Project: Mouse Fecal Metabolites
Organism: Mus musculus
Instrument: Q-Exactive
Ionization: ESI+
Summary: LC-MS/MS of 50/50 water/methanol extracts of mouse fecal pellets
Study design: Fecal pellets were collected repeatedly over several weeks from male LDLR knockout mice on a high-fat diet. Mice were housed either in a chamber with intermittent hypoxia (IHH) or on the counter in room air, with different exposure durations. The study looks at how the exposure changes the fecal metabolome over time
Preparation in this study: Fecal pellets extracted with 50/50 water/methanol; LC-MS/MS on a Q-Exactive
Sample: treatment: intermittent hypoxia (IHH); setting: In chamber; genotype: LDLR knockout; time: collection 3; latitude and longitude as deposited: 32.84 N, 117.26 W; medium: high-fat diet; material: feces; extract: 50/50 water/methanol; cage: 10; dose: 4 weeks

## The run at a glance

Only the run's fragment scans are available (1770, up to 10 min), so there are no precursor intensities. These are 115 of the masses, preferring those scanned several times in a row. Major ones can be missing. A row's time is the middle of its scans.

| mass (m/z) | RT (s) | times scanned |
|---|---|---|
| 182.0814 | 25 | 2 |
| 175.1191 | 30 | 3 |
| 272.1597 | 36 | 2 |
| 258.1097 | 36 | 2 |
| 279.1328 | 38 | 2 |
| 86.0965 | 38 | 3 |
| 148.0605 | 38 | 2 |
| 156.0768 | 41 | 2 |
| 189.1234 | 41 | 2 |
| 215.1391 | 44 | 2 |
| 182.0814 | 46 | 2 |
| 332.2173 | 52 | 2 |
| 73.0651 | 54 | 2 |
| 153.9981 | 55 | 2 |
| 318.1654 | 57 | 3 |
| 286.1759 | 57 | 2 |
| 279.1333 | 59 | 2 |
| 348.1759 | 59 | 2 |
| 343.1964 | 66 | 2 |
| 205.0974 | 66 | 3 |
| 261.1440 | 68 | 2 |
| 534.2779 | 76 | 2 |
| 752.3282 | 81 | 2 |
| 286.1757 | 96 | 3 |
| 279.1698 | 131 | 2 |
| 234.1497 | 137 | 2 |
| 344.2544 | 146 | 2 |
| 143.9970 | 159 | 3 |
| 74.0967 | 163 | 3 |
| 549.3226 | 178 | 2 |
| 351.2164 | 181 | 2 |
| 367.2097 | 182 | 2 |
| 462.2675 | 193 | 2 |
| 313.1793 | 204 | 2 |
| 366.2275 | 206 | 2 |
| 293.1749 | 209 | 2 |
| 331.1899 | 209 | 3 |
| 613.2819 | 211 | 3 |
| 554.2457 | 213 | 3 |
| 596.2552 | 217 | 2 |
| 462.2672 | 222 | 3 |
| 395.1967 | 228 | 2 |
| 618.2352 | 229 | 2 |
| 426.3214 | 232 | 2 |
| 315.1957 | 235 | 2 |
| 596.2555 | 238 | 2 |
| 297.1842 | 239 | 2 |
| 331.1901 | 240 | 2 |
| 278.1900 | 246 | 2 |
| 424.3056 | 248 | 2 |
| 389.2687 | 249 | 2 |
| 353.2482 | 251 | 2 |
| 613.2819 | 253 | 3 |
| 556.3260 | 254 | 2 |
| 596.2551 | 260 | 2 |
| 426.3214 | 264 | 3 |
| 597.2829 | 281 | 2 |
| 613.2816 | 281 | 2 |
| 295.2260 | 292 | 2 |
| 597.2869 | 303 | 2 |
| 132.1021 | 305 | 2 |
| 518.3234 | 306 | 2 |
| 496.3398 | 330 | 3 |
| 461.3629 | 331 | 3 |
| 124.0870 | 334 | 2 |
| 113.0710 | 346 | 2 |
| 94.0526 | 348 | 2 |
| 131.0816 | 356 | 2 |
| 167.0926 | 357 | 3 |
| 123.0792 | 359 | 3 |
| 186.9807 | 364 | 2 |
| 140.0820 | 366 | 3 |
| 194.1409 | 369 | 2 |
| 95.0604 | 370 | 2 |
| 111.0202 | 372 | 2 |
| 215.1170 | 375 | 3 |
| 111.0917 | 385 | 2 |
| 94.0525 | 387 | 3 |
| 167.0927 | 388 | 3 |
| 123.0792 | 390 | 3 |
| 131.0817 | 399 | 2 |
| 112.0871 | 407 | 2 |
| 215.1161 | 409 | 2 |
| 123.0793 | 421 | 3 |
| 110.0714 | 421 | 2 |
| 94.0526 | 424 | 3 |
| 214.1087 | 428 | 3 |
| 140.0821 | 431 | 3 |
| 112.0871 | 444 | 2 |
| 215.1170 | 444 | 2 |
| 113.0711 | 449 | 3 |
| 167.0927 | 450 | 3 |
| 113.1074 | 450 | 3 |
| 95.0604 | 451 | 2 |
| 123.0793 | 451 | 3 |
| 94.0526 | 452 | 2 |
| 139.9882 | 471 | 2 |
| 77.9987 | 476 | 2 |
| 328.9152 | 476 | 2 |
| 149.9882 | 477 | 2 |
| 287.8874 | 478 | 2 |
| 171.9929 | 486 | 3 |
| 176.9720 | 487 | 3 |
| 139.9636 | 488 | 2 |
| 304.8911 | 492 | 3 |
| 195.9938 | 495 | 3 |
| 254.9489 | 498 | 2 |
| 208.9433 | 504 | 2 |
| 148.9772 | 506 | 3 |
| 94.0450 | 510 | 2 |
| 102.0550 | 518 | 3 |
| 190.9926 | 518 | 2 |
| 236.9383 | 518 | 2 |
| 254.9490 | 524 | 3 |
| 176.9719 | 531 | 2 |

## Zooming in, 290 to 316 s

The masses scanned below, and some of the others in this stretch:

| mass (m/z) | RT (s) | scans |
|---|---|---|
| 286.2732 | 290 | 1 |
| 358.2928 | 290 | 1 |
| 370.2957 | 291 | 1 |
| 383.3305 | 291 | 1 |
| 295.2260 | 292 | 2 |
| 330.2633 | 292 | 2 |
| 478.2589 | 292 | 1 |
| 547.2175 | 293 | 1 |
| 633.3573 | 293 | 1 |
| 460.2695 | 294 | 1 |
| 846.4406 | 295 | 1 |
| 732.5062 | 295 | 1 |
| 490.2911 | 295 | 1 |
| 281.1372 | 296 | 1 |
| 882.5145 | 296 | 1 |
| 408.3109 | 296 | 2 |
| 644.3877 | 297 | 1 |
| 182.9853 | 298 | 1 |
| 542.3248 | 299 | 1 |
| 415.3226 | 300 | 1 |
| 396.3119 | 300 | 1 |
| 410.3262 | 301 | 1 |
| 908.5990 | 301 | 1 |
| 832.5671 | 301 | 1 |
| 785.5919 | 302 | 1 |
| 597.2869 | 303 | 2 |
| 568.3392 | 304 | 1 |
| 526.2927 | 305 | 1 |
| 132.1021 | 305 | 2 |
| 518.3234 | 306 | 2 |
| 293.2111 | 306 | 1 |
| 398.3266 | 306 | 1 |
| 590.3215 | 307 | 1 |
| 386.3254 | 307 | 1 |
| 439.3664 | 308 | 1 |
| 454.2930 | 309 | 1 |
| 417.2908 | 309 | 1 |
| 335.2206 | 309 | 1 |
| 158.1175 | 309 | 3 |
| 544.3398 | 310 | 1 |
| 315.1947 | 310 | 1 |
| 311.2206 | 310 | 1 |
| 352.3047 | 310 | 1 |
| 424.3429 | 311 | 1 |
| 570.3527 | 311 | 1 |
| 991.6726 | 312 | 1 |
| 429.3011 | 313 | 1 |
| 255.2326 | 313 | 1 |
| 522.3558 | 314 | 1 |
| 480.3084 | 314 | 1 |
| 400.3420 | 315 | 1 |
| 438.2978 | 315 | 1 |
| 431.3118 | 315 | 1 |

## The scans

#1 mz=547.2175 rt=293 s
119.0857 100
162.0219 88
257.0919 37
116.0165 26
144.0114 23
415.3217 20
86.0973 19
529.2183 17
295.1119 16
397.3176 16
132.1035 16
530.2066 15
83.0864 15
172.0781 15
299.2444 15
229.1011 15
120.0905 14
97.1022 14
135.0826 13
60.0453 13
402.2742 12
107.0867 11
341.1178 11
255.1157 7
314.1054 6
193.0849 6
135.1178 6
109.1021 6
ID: Fragments with one fitting formula: 119.0857 C9H11+, 97.1022 C7H13+, 86.0973 C5H12N+, 83.0864 C6H11+, 60.0453 C2H6NO+. Often a marker: 86.0973 (leucine or isoleucine immonium); isomers are possible. Formula: undetermined. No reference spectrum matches.

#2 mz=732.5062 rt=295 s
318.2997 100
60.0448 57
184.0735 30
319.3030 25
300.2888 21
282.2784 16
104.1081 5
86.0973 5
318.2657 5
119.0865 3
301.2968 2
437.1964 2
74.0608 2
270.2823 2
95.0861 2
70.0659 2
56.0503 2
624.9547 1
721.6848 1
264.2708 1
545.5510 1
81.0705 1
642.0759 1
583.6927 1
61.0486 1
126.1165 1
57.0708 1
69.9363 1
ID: Fragments with one fitting formula: 104.1081 C5H14NO+, 86.0973 C5H12N+, 60.0448 C2H6NO+. Formula: undetermined. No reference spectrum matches.

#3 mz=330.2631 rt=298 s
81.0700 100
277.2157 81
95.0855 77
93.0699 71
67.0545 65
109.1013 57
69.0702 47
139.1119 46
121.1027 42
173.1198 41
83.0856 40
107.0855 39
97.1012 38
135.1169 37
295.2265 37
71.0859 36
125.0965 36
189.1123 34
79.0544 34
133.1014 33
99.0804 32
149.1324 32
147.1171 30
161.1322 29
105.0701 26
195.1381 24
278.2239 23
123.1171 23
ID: Mass differences fit H2O + NH3 to 295.2265. Composition C18H36NO4+; not identified further. This scan alone may not settle the call. Confidence 0.98.

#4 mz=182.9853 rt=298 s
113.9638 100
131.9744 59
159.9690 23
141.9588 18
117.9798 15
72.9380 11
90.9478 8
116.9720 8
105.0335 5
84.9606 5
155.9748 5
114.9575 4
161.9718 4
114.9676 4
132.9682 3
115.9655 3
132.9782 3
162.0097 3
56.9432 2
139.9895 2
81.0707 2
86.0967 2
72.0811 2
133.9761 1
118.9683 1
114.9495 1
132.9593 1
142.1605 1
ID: Reads as inorganic or metal-containing ion. Confidence 0.80.

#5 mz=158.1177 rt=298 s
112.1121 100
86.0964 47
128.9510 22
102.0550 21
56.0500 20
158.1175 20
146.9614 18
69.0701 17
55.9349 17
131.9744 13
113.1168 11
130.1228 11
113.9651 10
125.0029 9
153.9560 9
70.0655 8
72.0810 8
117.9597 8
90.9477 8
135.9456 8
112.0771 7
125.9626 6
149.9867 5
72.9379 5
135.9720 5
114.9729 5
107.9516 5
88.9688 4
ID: Mass differences fit CO to 130.1228, CH2O2 to 112.1121, C4H8 to 102.0550. C8H16NO2+; most likely C8H15NO2 as [M+H]+. No structure assigned. Confidence 0.88.
Chance of each structure for C8H15NO2 [M+H]+:
  2-methyl-4-(2-methylpropyl)-1,3-oxazolidin-5-one, CC(C)CC1NC(C)OC1=O: 0.09
  2-(ethenylamino)-4-methylpentanoic acid, C=CNC(CC(C)C)C(=O)O: 0.05
  something else: 0.86

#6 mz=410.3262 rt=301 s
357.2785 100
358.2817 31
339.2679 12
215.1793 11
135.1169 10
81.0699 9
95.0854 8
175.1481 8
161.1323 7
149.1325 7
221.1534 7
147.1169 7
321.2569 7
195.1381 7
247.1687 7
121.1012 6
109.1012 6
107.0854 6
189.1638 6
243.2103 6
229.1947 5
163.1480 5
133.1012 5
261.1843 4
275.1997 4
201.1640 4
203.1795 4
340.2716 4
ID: [M+NH4]+, C24H40O4, CC(CCC(=O)O)C1CCC2C3CCC4CC(O)CCC4(C)C3CC(O)C12C, Deoxycholic acid [level 2] Could also be ChenoDeoxyCholic acid (CC(CCC(=O)O)C1CCC2C3C(O)CC4CC(O)CCC4(C)C3CCC12C). Class: Lipids and lipid-like molecules / Steroids and steroid derivatives.

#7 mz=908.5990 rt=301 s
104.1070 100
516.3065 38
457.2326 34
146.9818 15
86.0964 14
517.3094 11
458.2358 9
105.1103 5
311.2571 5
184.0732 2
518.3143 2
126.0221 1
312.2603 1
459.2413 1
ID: Best ion formula, uncertain: C52H82N3O10+. This ion alone may not settle the call. Confidence 0.74.

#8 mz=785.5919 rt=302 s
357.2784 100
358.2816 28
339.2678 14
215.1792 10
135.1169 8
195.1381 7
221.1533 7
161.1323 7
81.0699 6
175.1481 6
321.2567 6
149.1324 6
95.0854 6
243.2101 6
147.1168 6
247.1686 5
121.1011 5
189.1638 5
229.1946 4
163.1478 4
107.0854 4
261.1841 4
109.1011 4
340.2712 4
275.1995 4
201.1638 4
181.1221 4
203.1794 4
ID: Elutes with scan 6, and together they fit one molecule, C24H40O4, as [M+NH4]+ there and [2M+H]+ here. That would make the ion C48H81O8+.

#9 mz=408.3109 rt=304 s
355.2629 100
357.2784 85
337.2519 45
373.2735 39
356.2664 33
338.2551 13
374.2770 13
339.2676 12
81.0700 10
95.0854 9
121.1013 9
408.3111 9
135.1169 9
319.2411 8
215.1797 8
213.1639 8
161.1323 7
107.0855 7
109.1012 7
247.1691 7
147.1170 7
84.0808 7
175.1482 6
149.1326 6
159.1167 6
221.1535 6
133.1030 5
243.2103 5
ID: Composition C24H42NO4+; not identified further. Confidence 1.00. Class: Steroids and steroid derivatives.

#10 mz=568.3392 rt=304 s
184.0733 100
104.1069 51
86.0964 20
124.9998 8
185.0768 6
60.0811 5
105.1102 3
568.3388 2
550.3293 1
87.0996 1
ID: lysophosphatidylcholine; LPC 22:6; C30H50NO7P; [M+H]+.

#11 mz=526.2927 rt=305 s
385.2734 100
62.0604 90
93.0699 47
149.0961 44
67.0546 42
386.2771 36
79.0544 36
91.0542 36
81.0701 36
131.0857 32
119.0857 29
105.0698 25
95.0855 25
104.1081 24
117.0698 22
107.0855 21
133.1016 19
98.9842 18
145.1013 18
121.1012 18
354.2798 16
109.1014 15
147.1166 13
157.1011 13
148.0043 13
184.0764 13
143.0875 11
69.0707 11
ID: Composition C27H45NO7P+; not identified further. Confidence 1.00. Class: Glycerophospholipids.

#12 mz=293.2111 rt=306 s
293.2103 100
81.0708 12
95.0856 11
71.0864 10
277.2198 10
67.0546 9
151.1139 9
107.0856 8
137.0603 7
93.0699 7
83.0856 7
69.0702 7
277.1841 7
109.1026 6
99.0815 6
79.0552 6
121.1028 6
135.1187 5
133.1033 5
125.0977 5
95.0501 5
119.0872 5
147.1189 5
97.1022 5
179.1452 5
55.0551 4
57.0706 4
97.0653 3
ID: The ion is best explained as C18H29O3+.

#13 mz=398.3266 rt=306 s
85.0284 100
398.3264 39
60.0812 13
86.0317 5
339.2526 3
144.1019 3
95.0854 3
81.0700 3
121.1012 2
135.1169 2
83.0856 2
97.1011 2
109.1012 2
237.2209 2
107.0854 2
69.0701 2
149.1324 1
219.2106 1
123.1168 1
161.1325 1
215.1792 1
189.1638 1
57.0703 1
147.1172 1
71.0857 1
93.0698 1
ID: acylcarnitine; CAR 16:1; C23H43NO4; [M+H]+.

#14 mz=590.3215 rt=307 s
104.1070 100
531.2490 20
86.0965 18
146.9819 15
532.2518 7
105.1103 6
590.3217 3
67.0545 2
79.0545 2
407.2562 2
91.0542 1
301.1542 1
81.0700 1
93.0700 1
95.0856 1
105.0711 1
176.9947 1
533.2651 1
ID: Elutes with scan 10, and the two masses fit one molecule, C30H50NO7P, as [M+H]+ there and [M+Na]+ here. Mass differences fit C3H9N to 531.2490. A weak lead: LPC 22:6, C30H50NO7P, [M+Na]+. Confidence 0.70.

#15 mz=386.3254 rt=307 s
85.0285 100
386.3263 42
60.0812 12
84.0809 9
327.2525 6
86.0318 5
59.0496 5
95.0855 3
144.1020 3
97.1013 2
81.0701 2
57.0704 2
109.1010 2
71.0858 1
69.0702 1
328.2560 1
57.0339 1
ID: [M+H]+ of CAR 15:0, C22H43NO4 (rule-based lipid annotation).

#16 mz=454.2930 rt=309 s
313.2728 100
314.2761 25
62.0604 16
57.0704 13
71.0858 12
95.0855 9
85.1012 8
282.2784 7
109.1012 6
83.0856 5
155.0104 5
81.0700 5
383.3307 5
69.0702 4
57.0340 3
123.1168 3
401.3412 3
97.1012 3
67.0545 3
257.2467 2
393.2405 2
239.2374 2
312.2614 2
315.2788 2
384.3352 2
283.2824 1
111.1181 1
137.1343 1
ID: Level 3: LPE 16:0 | C21H44NO7P | [M+H]+.

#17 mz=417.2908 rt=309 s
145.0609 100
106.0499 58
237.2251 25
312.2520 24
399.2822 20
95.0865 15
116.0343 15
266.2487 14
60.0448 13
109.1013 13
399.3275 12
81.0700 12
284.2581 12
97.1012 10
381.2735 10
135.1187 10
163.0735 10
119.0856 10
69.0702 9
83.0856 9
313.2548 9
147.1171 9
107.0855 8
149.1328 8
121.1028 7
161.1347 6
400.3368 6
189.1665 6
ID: Mass differences fit H2O to 399.2822. Fragments with one fitting formula: 116.0343 C4H6NO3+, 109.1013 C8H13+, 106.0499 C3H8NO3+, 95.0865 C7H11+, 60.0448 C2H6NO+. Formula: undetermined. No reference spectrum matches.

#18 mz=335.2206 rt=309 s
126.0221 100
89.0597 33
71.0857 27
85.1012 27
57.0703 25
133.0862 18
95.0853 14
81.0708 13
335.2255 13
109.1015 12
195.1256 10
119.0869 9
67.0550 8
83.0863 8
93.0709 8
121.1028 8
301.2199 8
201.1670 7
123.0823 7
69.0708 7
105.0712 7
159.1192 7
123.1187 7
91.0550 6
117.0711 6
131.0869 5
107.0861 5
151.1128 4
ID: Composition C20H31O4+; not identified further. This scan alone may not settle the call. Confidence 0.97.
Chance of each structure for C20H30O4 [M+H]+:
  CC1(C(=O)O)CCCC2(C)C3CC4OC(C)(C)C4(O)C=C3CCC12: 0.06
  CC(C)C1=CC23CCC4C(C)(C(=O)O)CCCC4(C)C2CC1OO3: 0.03
  9,13-Epidioxy-8(14)-abieten-18-oic acid, CC(C)C12C=C3CCC4C(C)(C(=O)O)CCCC4(C)C3(CC1)OO2: 0.03
  something else: 0.88

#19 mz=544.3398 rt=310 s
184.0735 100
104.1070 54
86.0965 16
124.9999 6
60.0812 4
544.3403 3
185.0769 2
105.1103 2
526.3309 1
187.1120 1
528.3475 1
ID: Lipid: LPC 20:4 (C28H50NO7P, [M+H]+). Double-bond position and branching are not determined.

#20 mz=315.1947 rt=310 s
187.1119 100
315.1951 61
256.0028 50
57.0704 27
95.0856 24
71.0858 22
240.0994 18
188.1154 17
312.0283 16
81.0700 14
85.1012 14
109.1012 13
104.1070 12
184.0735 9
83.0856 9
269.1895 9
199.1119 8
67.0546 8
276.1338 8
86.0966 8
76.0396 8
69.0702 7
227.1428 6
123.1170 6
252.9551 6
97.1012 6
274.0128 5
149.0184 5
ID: [M+H]+ of C20H26O3; best candidate, uncertain: CC(C)c1ccc2c(c1)C(=O)CC1C(C)(C(=O)O)CCCC21C. Confidence 0.52. Class: Prenol lipids.
Chance of each structure for C20H26O3 [M+H]+:
  CC(C)c1ccc2c(c1)C(=O)CC1C(C)(C(=O)O)CCCC21C: 0.52
  CC(C)c1ccc2c(c1)C(=O)CC1C(C)(OC=O)CCCC21C: 0.08
  CC(C)c1ccc2c(c1)C(=O)CC1(C)C(C(=O)O)CCCC21C: 0.05
  something else: 0.35

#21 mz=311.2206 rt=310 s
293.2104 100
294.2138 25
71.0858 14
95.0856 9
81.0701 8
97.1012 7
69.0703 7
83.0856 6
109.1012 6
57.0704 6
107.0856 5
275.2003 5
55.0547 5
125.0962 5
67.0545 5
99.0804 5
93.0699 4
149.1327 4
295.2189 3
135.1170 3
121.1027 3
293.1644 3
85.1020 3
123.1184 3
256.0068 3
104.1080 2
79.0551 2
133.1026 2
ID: Composition C18H31O4+; not identified further. Confidence 1.00.

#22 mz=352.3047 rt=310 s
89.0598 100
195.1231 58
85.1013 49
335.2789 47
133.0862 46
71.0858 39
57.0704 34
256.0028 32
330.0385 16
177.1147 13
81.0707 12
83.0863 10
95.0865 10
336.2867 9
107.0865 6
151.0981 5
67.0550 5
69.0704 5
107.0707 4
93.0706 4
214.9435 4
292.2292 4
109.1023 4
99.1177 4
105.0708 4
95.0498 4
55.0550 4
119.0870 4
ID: Mass differences fit NH3 to 335.2789. [M+NH4]+ of C18H38O5; a weak lead is 2-[2-[2-(2-decoxyethoxy)ethoxy]ethoxy]ethanol, CCCCCCCCCCOCCOCCOCCOCCO or something close to it. Confidence 0.61. Class: Organooxygen compounds.

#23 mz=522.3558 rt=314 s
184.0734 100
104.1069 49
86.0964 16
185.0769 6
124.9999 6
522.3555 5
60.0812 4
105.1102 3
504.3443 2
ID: LPC 18:1, C26H52NO7P, [M+H]+; lysophosphatidylcholine by its class-specific fragments.

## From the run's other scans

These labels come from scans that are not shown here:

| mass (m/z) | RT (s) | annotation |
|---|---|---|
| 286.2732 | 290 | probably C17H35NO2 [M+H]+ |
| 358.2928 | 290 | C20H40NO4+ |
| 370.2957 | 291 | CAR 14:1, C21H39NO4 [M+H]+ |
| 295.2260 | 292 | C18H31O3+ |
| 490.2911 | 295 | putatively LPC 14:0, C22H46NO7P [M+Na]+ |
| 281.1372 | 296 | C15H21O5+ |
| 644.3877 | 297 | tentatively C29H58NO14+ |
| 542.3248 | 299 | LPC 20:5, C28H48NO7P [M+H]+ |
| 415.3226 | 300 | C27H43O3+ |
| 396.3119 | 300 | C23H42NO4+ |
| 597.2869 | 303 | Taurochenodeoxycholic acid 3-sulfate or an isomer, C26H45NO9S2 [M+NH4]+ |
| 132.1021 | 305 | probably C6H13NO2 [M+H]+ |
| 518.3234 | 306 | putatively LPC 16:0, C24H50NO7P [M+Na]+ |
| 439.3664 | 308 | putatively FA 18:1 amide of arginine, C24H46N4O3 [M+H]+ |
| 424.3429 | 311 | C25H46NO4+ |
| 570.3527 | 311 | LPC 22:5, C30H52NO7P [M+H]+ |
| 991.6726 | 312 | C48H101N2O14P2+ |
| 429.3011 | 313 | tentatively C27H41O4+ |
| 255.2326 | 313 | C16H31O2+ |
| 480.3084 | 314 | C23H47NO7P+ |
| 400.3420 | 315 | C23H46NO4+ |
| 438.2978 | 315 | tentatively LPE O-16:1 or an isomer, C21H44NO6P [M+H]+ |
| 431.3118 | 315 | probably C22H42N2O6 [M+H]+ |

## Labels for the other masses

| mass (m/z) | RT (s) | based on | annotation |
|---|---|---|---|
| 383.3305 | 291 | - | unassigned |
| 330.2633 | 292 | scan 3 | probably C18H36NO4+ |
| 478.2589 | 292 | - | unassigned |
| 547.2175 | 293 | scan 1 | unassigned |
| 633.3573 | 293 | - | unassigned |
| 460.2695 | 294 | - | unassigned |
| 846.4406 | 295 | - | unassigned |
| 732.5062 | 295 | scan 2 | unassigned |
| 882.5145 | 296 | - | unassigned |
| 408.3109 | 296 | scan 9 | C24H42NO4+ |
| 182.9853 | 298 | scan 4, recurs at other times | probably an inorganic or metal-containing ion (perhaps background, or a peak's tail) |
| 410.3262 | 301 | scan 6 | putatively Deoxycholic acid or an isomer, C24H40O4 [M+NH4]+ |
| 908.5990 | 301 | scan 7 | tentatively C52H82N3O10+ |
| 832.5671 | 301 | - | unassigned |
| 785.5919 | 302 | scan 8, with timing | probably [2M+H]+ of the molecule that gives 410.3262 (putatively Deoxycholic acid or an isomer) |
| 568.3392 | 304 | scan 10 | LPC 22:6, C30H50NO7P [M+H]+ |
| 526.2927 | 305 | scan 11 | C27H45NO7P+ |
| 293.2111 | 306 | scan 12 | C18H29O3+ |
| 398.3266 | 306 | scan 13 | CAR 16:1, C23H43NO4 [M+H]+ |
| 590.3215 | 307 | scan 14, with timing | probably [M+Na]+ of the molecule that gives 568.3392 (LPC 22:6) |
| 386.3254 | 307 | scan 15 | CAR 15:0, C22H43NO4 [M+H]+ |
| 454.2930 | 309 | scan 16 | LPE 16:0, C21H44NO7P [M+H]+ |
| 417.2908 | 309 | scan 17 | unassigned |
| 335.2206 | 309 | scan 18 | probably C20H31O4+ |
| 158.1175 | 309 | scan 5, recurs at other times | probably C8H15NO2 [M+H]+ (perhaps background, or a peak's tail) |
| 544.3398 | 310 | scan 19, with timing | LPC 20:4, C28H50NO7P [M+H]+, though it may just be [M+Na]+ of the molecule that gives 522.3558 (LPC 18:1) |
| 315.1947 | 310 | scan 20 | tentatively CC(C)c1ccc2c(c1)C(=O)CC1C(C)(C(=O)O)CCCC21C, C20H26O3 [M+H]+ |
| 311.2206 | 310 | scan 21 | C18H31O4+ |
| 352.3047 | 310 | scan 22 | tentatively 2-[2-[2-(2-decoxyethoxy)ethoxy]ethoxy]ethanol or an isomer, C18H38O5 [M+NH4]+, usually a lab contaminant |
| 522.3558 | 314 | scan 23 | LPC 18:1, C26H52NO7P [M+H]+ |

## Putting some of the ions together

- At 301 s, 2 masses probably come from one molecule, putatively Deoxycholic acid or an isomer (C24H40O4): 410.3262 [M+NH4]+ and 785.5919 [2M+H]+.
- At 304 s, 2 masses probably come from one molecule, LPC 22:6 (C30H50NO7P): 568.3392 [M+H]+ and 590.3215 [M+Na]+.